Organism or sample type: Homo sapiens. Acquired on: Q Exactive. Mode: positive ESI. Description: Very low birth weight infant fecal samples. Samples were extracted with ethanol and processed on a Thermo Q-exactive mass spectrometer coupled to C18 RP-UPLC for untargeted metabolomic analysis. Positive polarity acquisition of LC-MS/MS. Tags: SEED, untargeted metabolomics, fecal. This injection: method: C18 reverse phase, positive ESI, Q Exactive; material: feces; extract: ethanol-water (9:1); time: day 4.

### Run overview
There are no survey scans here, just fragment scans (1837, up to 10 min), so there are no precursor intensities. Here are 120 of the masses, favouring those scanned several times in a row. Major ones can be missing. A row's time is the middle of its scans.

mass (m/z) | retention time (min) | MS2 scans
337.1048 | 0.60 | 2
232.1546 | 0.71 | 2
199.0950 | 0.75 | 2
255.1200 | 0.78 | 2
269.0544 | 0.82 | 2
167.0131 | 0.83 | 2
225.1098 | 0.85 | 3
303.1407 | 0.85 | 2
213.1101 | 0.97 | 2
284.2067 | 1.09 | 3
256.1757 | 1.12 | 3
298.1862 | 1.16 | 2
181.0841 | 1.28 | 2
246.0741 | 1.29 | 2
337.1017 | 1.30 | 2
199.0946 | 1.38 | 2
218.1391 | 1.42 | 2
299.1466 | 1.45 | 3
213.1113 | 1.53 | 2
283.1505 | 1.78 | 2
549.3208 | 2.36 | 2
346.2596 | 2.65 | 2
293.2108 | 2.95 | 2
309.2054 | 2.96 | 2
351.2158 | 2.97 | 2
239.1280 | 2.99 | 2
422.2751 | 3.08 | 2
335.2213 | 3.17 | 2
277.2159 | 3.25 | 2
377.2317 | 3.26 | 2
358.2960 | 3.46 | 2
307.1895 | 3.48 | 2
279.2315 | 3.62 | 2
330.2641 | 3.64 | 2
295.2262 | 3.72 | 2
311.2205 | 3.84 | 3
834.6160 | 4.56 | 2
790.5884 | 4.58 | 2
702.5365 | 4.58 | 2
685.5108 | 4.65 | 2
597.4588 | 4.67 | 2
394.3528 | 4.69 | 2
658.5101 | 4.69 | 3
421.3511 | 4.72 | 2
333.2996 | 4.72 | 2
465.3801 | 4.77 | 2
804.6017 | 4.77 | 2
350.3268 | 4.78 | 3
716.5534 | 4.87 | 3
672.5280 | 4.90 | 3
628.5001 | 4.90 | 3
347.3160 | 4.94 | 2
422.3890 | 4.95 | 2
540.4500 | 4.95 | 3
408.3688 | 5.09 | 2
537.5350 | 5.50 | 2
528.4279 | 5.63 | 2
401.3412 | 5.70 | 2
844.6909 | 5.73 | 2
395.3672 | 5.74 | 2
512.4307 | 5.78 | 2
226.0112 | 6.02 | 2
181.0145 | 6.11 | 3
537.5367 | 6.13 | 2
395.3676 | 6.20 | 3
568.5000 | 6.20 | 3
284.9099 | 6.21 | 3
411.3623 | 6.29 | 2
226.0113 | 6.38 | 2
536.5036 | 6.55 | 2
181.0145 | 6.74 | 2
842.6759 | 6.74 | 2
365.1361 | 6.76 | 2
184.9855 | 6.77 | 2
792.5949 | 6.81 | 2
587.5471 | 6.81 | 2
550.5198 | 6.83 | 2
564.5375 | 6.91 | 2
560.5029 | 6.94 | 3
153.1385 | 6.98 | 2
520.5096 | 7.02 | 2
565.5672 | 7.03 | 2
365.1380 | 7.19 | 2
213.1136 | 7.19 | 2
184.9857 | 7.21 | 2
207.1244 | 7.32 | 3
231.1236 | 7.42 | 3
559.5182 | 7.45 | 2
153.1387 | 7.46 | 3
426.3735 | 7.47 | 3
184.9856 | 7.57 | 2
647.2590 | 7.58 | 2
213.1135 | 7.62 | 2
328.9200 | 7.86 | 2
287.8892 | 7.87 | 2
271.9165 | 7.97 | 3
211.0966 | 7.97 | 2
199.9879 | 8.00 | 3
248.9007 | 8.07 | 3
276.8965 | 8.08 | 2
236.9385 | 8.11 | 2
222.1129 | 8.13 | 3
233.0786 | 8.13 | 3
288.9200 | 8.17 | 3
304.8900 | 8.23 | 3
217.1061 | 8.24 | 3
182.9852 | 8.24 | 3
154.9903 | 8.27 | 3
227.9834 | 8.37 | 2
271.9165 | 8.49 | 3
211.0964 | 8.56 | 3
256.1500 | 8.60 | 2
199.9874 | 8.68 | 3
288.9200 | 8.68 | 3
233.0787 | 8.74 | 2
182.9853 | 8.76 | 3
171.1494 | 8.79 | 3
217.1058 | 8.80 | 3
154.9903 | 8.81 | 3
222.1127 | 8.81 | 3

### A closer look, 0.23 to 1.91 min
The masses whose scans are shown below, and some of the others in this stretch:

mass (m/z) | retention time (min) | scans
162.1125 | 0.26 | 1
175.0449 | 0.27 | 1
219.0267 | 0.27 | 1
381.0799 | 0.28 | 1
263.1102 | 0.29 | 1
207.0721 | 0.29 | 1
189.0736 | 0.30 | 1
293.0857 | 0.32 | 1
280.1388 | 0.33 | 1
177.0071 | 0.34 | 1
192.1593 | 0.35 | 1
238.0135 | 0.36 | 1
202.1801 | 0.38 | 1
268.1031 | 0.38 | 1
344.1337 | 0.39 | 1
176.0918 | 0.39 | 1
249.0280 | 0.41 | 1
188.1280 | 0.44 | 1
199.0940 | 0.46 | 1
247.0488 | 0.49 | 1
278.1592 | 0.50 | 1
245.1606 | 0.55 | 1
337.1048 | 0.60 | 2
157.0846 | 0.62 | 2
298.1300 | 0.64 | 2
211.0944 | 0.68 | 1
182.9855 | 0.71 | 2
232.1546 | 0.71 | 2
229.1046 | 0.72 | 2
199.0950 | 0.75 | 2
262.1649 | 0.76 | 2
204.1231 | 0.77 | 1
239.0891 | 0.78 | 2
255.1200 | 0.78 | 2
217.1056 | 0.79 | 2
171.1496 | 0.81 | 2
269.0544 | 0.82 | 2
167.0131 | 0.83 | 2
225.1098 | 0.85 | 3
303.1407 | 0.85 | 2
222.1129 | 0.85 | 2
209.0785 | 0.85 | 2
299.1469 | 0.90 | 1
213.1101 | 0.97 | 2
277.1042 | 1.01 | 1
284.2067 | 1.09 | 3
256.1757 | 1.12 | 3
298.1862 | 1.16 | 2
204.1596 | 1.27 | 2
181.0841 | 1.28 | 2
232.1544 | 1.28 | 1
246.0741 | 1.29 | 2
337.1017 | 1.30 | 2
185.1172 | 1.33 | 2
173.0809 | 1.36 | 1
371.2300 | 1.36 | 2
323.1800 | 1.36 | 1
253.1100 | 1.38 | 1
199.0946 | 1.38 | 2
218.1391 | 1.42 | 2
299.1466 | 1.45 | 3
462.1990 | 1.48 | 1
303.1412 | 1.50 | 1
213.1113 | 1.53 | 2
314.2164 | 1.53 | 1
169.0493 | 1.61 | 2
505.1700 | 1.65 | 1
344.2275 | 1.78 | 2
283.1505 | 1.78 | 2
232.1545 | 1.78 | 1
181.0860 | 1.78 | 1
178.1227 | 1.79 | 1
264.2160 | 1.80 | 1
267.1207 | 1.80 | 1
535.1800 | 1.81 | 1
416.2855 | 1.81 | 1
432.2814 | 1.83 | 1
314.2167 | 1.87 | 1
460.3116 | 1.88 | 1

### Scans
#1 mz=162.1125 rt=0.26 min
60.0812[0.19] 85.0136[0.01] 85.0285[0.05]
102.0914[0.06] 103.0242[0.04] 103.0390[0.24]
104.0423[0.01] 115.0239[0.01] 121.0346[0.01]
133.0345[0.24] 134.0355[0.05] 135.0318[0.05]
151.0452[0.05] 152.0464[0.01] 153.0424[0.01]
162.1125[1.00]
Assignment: The ion is C7H16NO3+. This scan alone may not settle the call.
Peaks:
60.0812 C3H10N+
85.0285 C4H5O2+
102.0914 C5H12NO+
103.0390 C4H7O3+
162.1125 C7H16NO3+ precursor

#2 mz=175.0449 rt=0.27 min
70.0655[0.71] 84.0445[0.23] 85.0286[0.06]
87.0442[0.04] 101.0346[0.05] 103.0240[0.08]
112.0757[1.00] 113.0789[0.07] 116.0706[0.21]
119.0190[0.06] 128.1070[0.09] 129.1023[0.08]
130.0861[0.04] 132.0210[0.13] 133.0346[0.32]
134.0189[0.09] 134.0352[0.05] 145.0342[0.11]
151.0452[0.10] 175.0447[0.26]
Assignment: Mass differences fit CH2O to 145.0342, C2H2O to 133.0346. No formula scored well. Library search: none.

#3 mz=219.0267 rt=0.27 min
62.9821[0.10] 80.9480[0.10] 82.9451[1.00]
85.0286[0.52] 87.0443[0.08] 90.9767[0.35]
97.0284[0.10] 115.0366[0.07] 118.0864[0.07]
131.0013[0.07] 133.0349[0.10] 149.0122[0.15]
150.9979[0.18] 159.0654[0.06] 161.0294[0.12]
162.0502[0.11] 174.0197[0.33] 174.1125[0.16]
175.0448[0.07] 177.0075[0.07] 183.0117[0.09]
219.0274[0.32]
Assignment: Ion formula probably C6H12KO6+. This scan alone may not settle the call.

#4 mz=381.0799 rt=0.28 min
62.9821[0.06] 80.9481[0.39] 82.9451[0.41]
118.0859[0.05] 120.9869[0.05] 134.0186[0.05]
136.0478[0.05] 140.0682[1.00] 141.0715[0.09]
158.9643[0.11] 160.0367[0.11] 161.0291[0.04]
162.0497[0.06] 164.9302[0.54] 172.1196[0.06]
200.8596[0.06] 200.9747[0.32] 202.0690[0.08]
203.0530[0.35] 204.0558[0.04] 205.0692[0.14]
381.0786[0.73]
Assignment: Ion formula probably C12H22KO11+. This scan alone may not settle the call. Some main peaks are unassigned, so the spectrum may be mixed.

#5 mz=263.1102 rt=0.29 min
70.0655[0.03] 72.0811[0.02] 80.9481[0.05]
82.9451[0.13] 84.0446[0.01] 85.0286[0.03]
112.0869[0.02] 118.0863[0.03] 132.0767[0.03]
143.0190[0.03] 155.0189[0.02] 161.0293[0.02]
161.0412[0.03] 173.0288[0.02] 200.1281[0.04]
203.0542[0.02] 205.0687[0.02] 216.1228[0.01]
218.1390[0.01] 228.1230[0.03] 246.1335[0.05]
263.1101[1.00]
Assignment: Low-mass fragments fit 118.0863 C5H12NO2+, 85.0286 C4H5O2+, 84.0446 C4H6NO+, 72.0811 C4H10N+, 70.0655 C4H8N+. No formula scored well. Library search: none.

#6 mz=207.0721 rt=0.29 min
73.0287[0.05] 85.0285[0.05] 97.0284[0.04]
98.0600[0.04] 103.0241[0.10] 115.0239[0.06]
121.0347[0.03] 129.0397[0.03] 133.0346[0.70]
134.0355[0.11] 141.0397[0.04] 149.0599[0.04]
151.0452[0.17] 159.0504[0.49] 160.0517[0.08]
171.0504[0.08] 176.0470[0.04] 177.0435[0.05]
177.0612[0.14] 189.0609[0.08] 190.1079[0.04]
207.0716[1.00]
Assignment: Mass differences fit H2O to 189.0609, CH2O to 177.0612, 2 H2O to 171.0504. No formula scored well. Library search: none.

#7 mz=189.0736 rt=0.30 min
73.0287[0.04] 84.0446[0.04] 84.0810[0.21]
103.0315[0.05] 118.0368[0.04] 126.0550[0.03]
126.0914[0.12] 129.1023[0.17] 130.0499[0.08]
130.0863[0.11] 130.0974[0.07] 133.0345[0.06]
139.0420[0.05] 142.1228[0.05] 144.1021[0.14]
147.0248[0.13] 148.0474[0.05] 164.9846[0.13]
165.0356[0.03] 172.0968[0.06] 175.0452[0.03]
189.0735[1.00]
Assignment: Low-mass fragments fit 130.0499 C5H8NO3+, 84.0810 C5H10N+, 84.0446 C4H6NO+. No formula scored well. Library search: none.

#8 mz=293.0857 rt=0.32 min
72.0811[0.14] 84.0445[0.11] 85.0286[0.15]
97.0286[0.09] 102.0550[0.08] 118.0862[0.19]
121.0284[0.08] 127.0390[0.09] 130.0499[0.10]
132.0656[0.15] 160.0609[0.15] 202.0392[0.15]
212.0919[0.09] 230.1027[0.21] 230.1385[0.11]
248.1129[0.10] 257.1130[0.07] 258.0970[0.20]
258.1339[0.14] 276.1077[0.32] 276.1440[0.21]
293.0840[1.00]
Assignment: Low-mass fragments fit 132.0656 C5H10NO3+, 130.0499 C5H8NO3+, 118.0862 C5H12NO2+, 102.0550 C4H8NO2+, 85.0286 C4H5O2+, 84.0445 C4H6NO+, 72.0811 C4H10N+. No formula scored well. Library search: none.

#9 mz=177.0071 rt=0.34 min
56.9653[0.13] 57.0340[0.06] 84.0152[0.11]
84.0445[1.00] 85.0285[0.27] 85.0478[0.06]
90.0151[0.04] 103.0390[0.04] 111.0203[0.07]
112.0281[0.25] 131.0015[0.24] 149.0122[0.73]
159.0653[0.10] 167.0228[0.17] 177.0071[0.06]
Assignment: Reads as metal adduct ion.

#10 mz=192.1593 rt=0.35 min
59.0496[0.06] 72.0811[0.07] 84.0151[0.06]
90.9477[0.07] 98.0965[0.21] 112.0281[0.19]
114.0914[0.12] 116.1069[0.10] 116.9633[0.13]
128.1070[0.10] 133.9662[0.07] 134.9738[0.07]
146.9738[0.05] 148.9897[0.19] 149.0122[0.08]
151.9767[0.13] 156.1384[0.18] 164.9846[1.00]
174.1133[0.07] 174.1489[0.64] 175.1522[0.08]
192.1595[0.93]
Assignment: The ion is C9H22NO3+.

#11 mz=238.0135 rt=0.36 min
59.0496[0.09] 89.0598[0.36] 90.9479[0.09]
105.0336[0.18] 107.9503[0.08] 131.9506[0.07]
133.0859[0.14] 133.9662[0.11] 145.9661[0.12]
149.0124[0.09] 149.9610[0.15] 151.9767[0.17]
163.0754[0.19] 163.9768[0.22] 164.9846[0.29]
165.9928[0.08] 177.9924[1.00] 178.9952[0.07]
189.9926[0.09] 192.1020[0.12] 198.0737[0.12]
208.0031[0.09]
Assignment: Likely iron adduct ion: FeC6H14O6+.

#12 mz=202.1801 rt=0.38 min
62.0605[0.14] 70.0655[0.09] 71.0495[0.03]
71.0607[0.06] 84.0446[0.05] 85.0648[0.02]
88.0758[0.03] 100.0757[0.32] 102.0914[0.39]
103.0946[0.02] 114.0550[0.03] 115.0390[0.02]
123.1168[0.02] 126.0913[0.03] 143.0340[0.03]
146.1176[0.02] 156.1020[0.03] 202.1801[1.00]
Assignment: Tentatively 4-Hydroxy-1-(2-hydroxyethyl)-2,2,6,6-tetramethylpiperidine, CC1(C)CC(O)CC(C)(C)N1CCO or a related isomer (C11H23NO2, [M+H]+).
Structure candidates for C11H23NO2 [M+H]+, most likely first:
4-Hydroxy-1-(2-hydroxyethyl)-2,2,6,6-tetramethylpiperidine, CC1(C)CC(O)CC(C)(C)N1CCO: 27%
other: 73%
Peaks:
62.0605 C2H8NO+
70.0655 C4H8N+
71.0495 C4H7O+
84.0446 C4H6NO+
85.0648 C5H9O+
88.0758 C4H10NO+
100.0757 C5H10NO+
102.0914 C5H12NO+
123.1168 C9H15+
146.1176 C7H16NO2+
202.1801 C11H24NO2+ precursor

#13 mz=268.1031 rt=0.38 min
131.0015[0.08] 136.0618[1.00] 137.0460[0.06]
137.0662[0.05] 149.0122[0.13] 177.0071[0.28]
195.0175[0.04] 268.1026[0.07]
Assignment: [M+H]+ of C10H13N5O4; best candidate, uncertain: Adenosine, Nc1ncnc2c1ncn2C1OC(CO)C(O)C1O.
Structure candidates for C10H13N5O4 [M+H]+, most likely first:
Adenosine, Nc1ncnc2c1ncn2C1OC(CO)C(O)C1O: 66%
other: 34%
Peaks:
136.0618 C5H6N5+
137.0460 C5H5N4O+
268.1026 C10H14N5O4+ precursor

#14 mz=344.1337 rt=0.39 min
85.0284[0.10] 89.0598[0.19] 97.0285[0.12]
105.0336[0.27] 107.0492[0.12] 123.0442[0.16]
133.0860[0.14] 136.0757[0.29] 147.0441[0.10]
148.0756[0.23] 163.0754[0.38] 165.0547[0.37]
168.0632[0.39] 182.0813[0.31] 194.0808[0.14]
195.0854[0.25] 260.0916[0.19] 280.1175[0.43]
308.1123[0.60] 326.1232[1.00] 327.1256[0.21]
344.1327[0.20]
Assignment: Ion C15H22NO8+, likely [M+H]+ of C15H21NO8; structure open.
Structure candidates for C15H21NO8 [M+H]+, most likely first:
N-(1-deoxy-fructopyranos-1-yl)-tyrosine betaine, O=C(O)C(Cc1ccc(O)cc1)NCC1(O)OCC(O)C(O)C1O: 18%
N-Fructosyl tyrosine, O=C(O)C(Cc1ccc(O)cc1)NCC1(O)OC(CO)C(O)C1O: 17%
O=C(O)C(Cc1ccc(O)cc1)NCC(=O)C(O)C(O)C(O)CO: 3%
other: 62%
Peaks:
85.0284 C4H5O2+
89.0598 C4H9O2+
97.0285 C5H5O2+
105.0336 C7H5O+
107.0492 C7H7O+
123.0442 C7H7O2+
133.0860 C6H13O3+
136.0757 C8H10NO+
147.0441 C9H7O2+
148.0756 C9H10NO+
163.0754 C10H11O2+
165.0547 C9H9O3+
182.0813 C9H12NO3+
194.0808 C10H12NO3+
195.0854 C7H15O6+
260.0916 C14H14NO4+
280.1175 C14H18NO5+
308.1123 C15H18NO6+
326.1232 C15H20NO7+
344.1327 C15H22NO8+ precursor

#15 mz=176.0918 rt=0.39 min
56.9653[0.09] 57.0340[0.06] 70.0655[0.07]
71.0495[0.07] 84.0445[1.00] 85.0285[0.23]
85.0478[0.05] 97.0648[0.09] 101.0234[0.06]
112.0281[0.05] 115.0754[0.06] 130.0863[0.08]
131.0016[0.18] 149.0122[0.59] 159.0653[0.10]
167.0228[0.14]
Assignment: [M+H]+ of C7H13NO4; best candidate, uncertain: Poly(gamma-ethyl L-glutamate), CCOC(=O)CCC(N)C(=O)O.
Structure candidates for C7H13NO4 [M+H]+, most likely first:
Poly(gamma-ethyl L-glutamate), CCOC(=O)CCC(N)C(=O)O: 58%
other: 42%
Peaks:
57.0340 C3H5O+
70.0655 C4H8N+
71.0495 C4H7O+
84.0445 C4H6NO+
85.0285 C4H5O2+
97.0648 C6H9O+
101.0234 C4H5O3+
115.0754 C6H11O2+
130.0863 C6H12NO2+
159.0653 C7H11O4+

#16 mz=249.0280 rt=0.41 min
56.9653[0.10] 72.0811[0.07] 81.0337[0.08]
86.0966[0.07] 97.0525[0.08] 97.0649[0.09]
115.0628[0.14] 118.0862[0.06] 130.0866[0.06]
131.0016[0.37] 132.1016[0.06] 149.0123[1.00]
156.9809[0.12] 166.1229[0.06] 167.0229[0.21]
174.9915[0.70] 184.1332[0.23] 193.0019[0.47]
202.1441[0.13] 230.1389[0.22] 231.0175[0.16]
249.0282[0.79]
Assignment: Reads as metal adduct ion.

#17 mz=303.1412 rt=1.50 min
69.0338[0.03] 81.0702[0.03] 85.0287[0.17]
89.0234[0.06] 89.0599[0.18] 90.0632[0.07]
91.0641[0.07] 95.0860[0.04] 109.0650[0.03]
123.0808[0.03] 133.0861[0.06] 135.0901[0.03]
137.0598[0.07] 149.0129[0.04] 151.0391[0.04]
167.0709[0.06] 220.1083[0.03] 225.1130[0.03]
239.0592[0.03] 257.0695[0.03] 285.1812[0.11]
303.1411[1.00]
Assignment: Ion C12H24NaO7+, likely [M+Na]+ of C12H24O7; structure open. Another ion of the same compound would help confirm this.
Peaks:
69.0338 C4H5O+
81.0702 C6H9+
85.0287 C4H5O2+
89.0234 C3H5O3+
89.0599 C4H9O2+
95.0860 C7H11+
109.0650 C7H9O+
123.0808 C8H11O+
133.0861 C6H13O3+
137.0598 C8H9O2+
151.0391 C8H7O3+
167.0709 C9H11O3+
225.1130 C12H17O4+
303.1411 C12H24NaO7+ precursor

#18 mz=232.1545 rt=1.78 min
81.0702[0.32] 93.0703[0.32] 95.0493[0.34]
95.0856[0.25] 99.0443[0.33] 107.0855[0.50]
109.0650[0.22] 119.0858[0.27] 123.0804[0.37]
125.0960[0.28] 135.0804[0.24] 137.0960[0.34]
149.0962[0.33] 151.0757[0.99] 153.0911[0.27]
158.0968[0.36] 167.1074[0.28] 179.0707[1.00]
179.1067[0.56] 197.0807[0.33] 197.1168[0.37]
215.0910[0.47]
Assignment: Ion C11H22NO4+, likely [M+NH4]+ of C11H18O4; structure open.
Peaks:
81.0702 C6H9+
93.0703 C7H9+
95.0493 C6H7O+
95.0856 C7H11+
99.0443 C5H7O2+
107.0855 C8H11+
109.0650 C7H9O+
119.0858 C9H11+
123.0804 C8H11O+
125.0960 C8H13O+
135.0804 C9H11O+
137.0960 C9H13O+
149.0962 C10H13O+
151.0757 C9H11O2+
153.0911 C9H13O2+
167.1074 C10H15O2+
179.1067 C11H15O2+
197.1168 C11H17O3+

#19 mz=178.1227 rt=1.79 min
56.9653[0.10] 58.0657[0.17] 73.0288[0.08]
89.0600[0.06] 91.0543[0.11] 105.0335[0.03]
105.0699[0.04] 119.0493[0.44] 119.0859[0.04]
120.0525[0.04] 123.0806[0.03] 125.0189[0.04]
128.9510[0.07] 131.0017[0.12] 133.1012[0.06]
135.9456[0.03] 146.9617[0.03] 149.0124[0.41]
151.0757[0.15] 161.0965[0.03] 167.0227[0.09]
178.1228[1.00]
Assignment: The ion is C11H16NO+. This scan alone may not settle the call.

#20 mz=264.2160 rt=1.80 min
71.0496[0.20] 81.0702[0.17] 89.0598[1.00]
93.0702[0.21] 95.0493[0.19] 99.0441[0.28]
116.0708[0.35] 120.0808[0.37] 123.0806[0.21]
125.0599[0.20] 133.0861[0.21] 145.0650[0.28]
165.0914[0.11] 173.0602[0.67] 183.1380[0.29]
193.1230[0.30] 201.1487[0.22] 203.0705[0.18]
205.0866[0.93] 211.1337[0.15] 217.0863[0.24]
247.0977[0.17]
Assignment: Ion formula probably C13H30NO4+. This scan alone may not settle the call.
Peaks:
71.0496 C4H7O+
81.0702 C6H9+
89.0598 C4H9O2+
93.0702 C7H9+
95.0493 C6H7O+
99.0441 C5H7O2+
123.0806 C8H11O+
125.0599 C7H9O2+
133.0861 C6H13O3+
183.1380 C11H19O2+
201.1487 C11H21O3+

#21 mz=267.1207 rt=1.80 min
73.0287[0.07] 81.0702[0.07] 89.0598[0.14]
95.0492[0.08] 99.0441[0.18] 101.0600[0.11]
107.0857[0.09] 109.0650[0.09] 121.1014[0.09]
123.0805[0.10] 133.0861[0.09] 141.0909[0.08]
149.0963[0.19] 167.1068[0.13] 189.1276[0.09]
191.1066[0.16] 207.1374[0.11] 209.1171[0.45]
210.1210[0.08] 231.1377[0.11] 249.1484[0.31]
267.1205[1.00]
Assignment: Ion C12H20NaO5+, likely [M+Na]+ of C12H20O5; structure open.
Peaks:
73.0287 C3H5O2+
81.0702 C6H9+
89.0598 C4H9O2+
95.0492 C6H7O+
99.0441 C5H7O2+
101.0600 C5H9O2+
107.0857 C8H11+
109.0650 C7H9O+
121.1014 C9H13+
123.0805 C8H11O+
133.0861 C6H13O3+
141.0909 C8H13O2+
149.0963 C10H13O+
167.1068 C10H15O2+
191.1066 C12H15O2+
209.1171 C12H17O3+
267.1205 C12H20NaO5+ precursor

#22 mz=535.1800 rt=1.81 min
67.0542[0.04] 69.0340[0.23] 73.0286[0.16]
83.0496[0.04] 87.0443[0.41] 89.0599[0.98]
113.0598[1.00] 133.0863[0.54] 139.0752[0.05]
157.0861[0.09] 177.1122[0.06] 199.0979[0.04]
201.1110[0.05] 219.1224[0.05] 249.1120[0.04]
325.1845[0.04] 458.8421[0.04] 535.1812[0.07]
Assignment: Ion C24H32NaO12+, likely [M+Na]+ of C24H32O12; structure open. This scan alone may not settle the call.
Structure candidates for C24H32O12 [M+Na]+, most likely first:
COc1cc(C(OC2OC(CO)C(O)C(O)C2O)C(CO)c2cc(OC)c(O)c(OC)c2)ccc1O (in silico): 11%
other: 89%
Peaks:
67.0542 C5H7+
69.0340 C4H5O+
73.0286 C3H5O2+
83.0496 C5H7O+
87.0443 C4H7O2+
89.0599 C4H9O2+
113.0598 C6H9O2+
133.0863 C6H13O3+
139.0752 C8H11O2+
157.0861 C8H13O3+
177.1122 C8H17O4+
199.0979 C10H15O4+
219.1224 C10H19O5+
249.1120 C14H17O4+
535.1812 C24H32NaO12+ precursor

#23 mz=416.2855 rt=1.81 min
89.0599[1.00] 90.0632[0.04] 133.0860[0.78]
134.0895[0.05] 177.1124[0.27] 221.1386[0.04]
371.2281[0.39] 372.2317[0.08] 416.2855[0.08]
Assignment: Ion C18H42NO9+, likely [M+NH4]+ of C18H38O9; structure open.
Structure candidates for C18H38O9 [M+NH4]+, most likely first:
3,6,9,12,15,18,21,24-octaoxahexacosan-1-ol, CCOCCOCCOCCOCCOCCOCCOCCOCCO: 41%
other: 59%
Peaks:
89.0599 C4H9O2+
133.0860 C6H13O3+
177.1124 C8H17O4+
221.1386 C10H21O5+
371.2281 C16H35O9+
416.2855 C18H42NO9+ precursor

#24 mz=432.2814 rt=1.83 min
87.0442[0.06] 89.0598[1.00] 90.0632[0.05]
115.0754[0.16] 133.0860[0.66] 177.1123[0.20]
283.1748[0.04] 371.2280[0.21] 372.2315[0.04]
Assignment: Likely Nonaethylene glycol, OCCOCCOCCOCCOCCOCCOCCOCCOCCO (C18H38O10, [M+NH4]+).
Structure candidates for C18H38O10 [M+NH4]+, most likely first:
Nonaethylene glycol, OCCOCCOCCOCCOCCOCCOCCOCCOCCO: 86%
other: 14%
Peaks:
87.0442 C4H7O2+
89.0598 C4H9O2+
115.0754 C6H11O2+
133.0860 C6H13O3+
177.1123 C8H17O4+
283.1748 C12H27O7+
371.2280 C16H35O9+

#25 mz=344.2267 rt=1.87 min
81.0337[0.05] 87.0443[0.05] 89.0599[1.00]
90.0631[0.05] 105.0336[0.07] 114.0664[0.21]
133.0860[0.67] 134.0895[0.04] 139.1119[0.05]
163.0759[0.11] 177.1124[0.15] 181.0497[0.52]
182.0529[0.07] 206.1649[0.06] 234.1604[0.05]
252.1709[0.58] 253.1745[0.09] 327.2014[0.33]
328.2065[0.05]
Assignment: Likely heptaethylene glycol, OCCOCCOCCOCCOCCOCCOCCO (C14H30O8, [M+NH4]+). Likely class: Organooxygen compounds. This scan alone may not settle the call.
Structure candidates for C14H30O8 [M+NH4]+, most likely first:
heptaethylene glycol, OCCOCCOCCOCCOCCOCCOCCO: 82%
other: 18%
Peaks:
81.0337 C5H5O+
87.0443 C4H7O2+
89.0599 C4H9O2+
105.0336 C7H5O+
133.0860 C6H13O3+
139.1119 C9H15O+
163.0759 C10H11O2+
177.1124 C8H17O4+
327.2014 C14H31O8+

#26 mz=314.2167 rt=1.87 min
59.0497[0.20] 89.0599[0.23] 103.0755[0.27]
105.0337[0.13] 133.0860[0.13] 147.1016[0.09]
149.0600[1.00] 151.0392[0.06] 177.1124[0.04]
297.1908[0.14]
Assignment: Likely hexaethylene glycol monomethyl ether, COCCOCCOCCOCCOCCOCCO (C13H28O7, [M+NH4]+).
Structure candidates for C13H28O7 [M+NH4]+, most likely first:
hexaethylene glycol monomethyl ether, COCCOCCOCCOCCOCCOCCO: 72%
other: 28%
Peaks:
59.0497 C3H7O+
89.0599 C4H9O2+
103.0755 C5H11O2+
105.0337 C7H5O+
133.0860 C6H13O3+
147.1016 C7H15O3+
149.0600 C9H9O2+
297.1908 C13H29O7+

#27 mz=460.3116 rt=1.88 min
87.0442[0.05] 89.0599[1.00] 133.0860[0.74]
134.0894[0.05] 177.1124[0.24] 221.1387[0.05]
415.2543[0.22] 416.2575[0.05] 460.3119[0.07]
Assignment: [M+NH4]+ of C20H42O10; best candidate, uncertain: PEG-10EO, CCOCCOCCOCCOCCOCCOCCOCCOCCOCCO. Likely class: Organooxygen compounds.
Structure candidates for C20H42O10 [M+NH4]+, most likely first:
PEG-10EO, CCOCCOCCOCCOCCOCCOCCOCCOCCOCCO: 55%
other: 45%
Peaks:
87.0442 C4H7O2+
89.0599 C4H9O2+
133.0860 C6H13O3+
177.1124 C8H17O4+
221.1387 C10H21O5+
415.2543 C18H39O10+
460.3119 C20H46NO10+ precursor

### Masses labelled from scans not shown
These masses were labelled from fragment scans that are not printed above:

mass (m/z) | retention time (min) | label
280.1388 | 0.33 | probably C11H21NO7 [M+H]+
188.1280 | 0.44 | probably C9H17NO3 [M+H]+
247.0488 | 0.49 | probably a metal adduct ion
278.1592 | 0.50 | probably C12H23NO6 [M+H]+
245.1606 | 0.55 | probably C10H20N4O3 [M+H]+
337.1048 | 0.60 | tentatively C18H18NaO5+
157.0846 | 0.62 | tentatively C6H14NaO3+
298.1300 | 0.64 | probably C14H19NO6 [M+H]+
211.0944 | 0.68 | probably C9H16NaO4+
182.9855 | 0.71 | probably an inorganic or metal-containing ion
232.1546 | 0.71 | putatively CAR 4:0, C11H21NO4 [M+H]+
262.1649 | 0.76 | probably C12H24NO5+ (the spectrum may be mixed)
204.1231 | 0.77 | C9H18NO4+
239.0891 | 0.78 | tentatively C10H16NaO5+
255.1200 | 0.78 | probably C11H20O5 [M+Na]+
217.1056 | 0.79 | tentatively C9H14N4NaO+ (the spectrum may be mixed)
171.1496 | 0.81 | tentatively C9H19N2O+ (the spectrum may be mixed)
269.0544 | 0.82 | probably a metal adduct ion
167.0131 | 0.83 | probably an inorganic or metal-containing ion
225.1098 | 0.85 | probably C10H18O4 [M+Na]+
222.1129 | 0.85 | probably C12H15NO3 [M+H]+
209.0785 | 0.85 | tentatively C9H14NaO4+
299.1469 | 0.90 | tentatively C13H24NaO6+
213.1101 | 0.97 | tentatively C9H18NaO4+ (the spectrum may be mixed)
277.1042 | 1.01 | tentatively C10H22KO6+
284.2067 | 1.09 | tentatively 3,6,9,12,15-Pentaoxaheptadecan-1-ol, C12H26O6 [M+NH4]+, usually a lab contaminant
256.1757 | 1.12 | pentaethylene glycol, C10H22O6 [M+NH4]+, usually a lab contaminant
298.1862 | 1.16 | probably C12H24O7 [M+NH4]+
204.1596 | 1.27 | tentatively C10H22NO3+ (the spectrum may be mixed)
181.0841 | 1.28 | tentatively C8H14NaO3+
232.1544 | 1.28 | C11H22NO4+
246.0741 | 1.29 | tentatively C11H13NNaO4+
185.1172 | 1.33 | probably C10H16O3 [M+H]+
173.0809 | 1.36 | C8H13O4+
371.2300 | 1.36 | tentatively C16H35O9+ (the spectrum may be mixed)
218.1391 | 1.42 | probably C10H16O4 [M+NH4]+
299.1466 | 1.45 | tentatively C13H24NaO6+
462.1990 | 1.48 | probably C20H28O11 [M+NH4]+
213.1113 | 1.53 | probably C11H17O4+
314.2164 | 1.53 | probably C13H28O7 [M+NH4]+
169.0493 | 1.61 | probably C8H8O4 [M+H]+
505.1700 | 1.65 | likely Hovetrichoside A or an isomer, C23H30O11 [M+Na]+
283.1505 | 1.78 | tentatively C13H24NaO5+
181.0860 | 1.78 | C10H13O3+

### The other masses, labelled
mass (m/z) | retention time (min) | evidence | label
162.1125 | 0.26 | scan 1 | probably C7H16NO3+
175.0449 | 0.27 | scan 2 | unlabelled
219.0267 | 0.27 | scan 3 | tentatively C6H12KO6+
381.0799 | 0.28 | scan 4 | tentatively C12H22KO11+ (the spectrum may be mixed)
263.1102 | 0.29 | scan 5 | unlabelled
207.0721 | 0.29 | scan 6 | unlabelled
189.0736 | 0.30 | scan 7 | unlabelled
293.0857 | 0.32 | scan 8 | unlabelled
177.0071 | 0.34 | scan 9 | probably a metal adduct ion
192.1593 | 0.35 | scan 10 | probably C9H22NO3+
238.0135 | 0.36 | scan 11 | probably an iron adduct ion
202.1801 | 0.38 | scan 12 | tentatively 4-Hydroxy-1-(2-hydroxyethyl)-2,2,6,6-tetramethylpiperidine or an isomer, C11H23NO2 [M+H]+, usually a lab contaminant
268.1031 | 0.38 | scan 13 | tentatively Adenosine, C10H13N5O4 [M+H]+
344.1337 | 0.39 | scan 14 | probably C15H21NO8 [M+H]+
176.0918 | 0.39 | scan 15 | tentatively Poly(gamma-ethyl L-glutamate), C7H13NO4 [M+H]+
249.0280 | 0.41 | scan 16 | probably a metal adduct ion
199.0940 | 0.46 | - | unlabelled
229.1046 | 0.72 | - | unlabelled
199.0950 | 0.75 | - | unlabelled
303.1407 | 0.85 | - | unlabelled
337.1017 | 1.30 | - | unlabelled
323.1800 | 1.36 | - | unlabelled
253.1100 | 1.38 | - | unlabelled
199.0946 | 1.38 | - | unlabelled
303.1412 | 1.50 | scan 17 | probably C12H24O7 [M+Na]+
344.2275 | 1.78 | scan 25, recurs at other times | likely heptaethylene glycol, C14H30O8 [M+NH4]+, usually a lab contaminant (perhaps background, or a peak's tail)
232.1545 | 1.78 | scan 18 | probably C11H18O4 [M+NH4]+
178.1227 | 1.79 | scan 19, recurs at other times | probably C11H16NO+ (perhaps background, or a peak's tail)
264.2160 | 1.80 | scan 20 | tentatively C13H30NO4+
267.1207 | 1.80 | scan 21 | probably C12H20O5 [M+Na]+
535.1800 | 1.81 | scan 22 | probably C24H32O12 [M+Na]+
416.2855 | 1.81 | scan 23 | probably C18H38O9 [M+NH4]+, in a PEG-type series, so probably a contaminant
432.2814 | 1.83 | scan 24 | likely Nonaethylene glycol, C18H38O10 [M+NH4]+, usually a lab contaminant
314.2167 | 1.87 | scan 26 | likely hexaethylene glycol monomethyl ether, C13H28O7 [M+NH4]+, usually a lab contaminant
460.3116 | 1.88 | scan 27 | tentatively PEG-10EO, C20H42O10 [M+NH4]+, usually a lab contaminant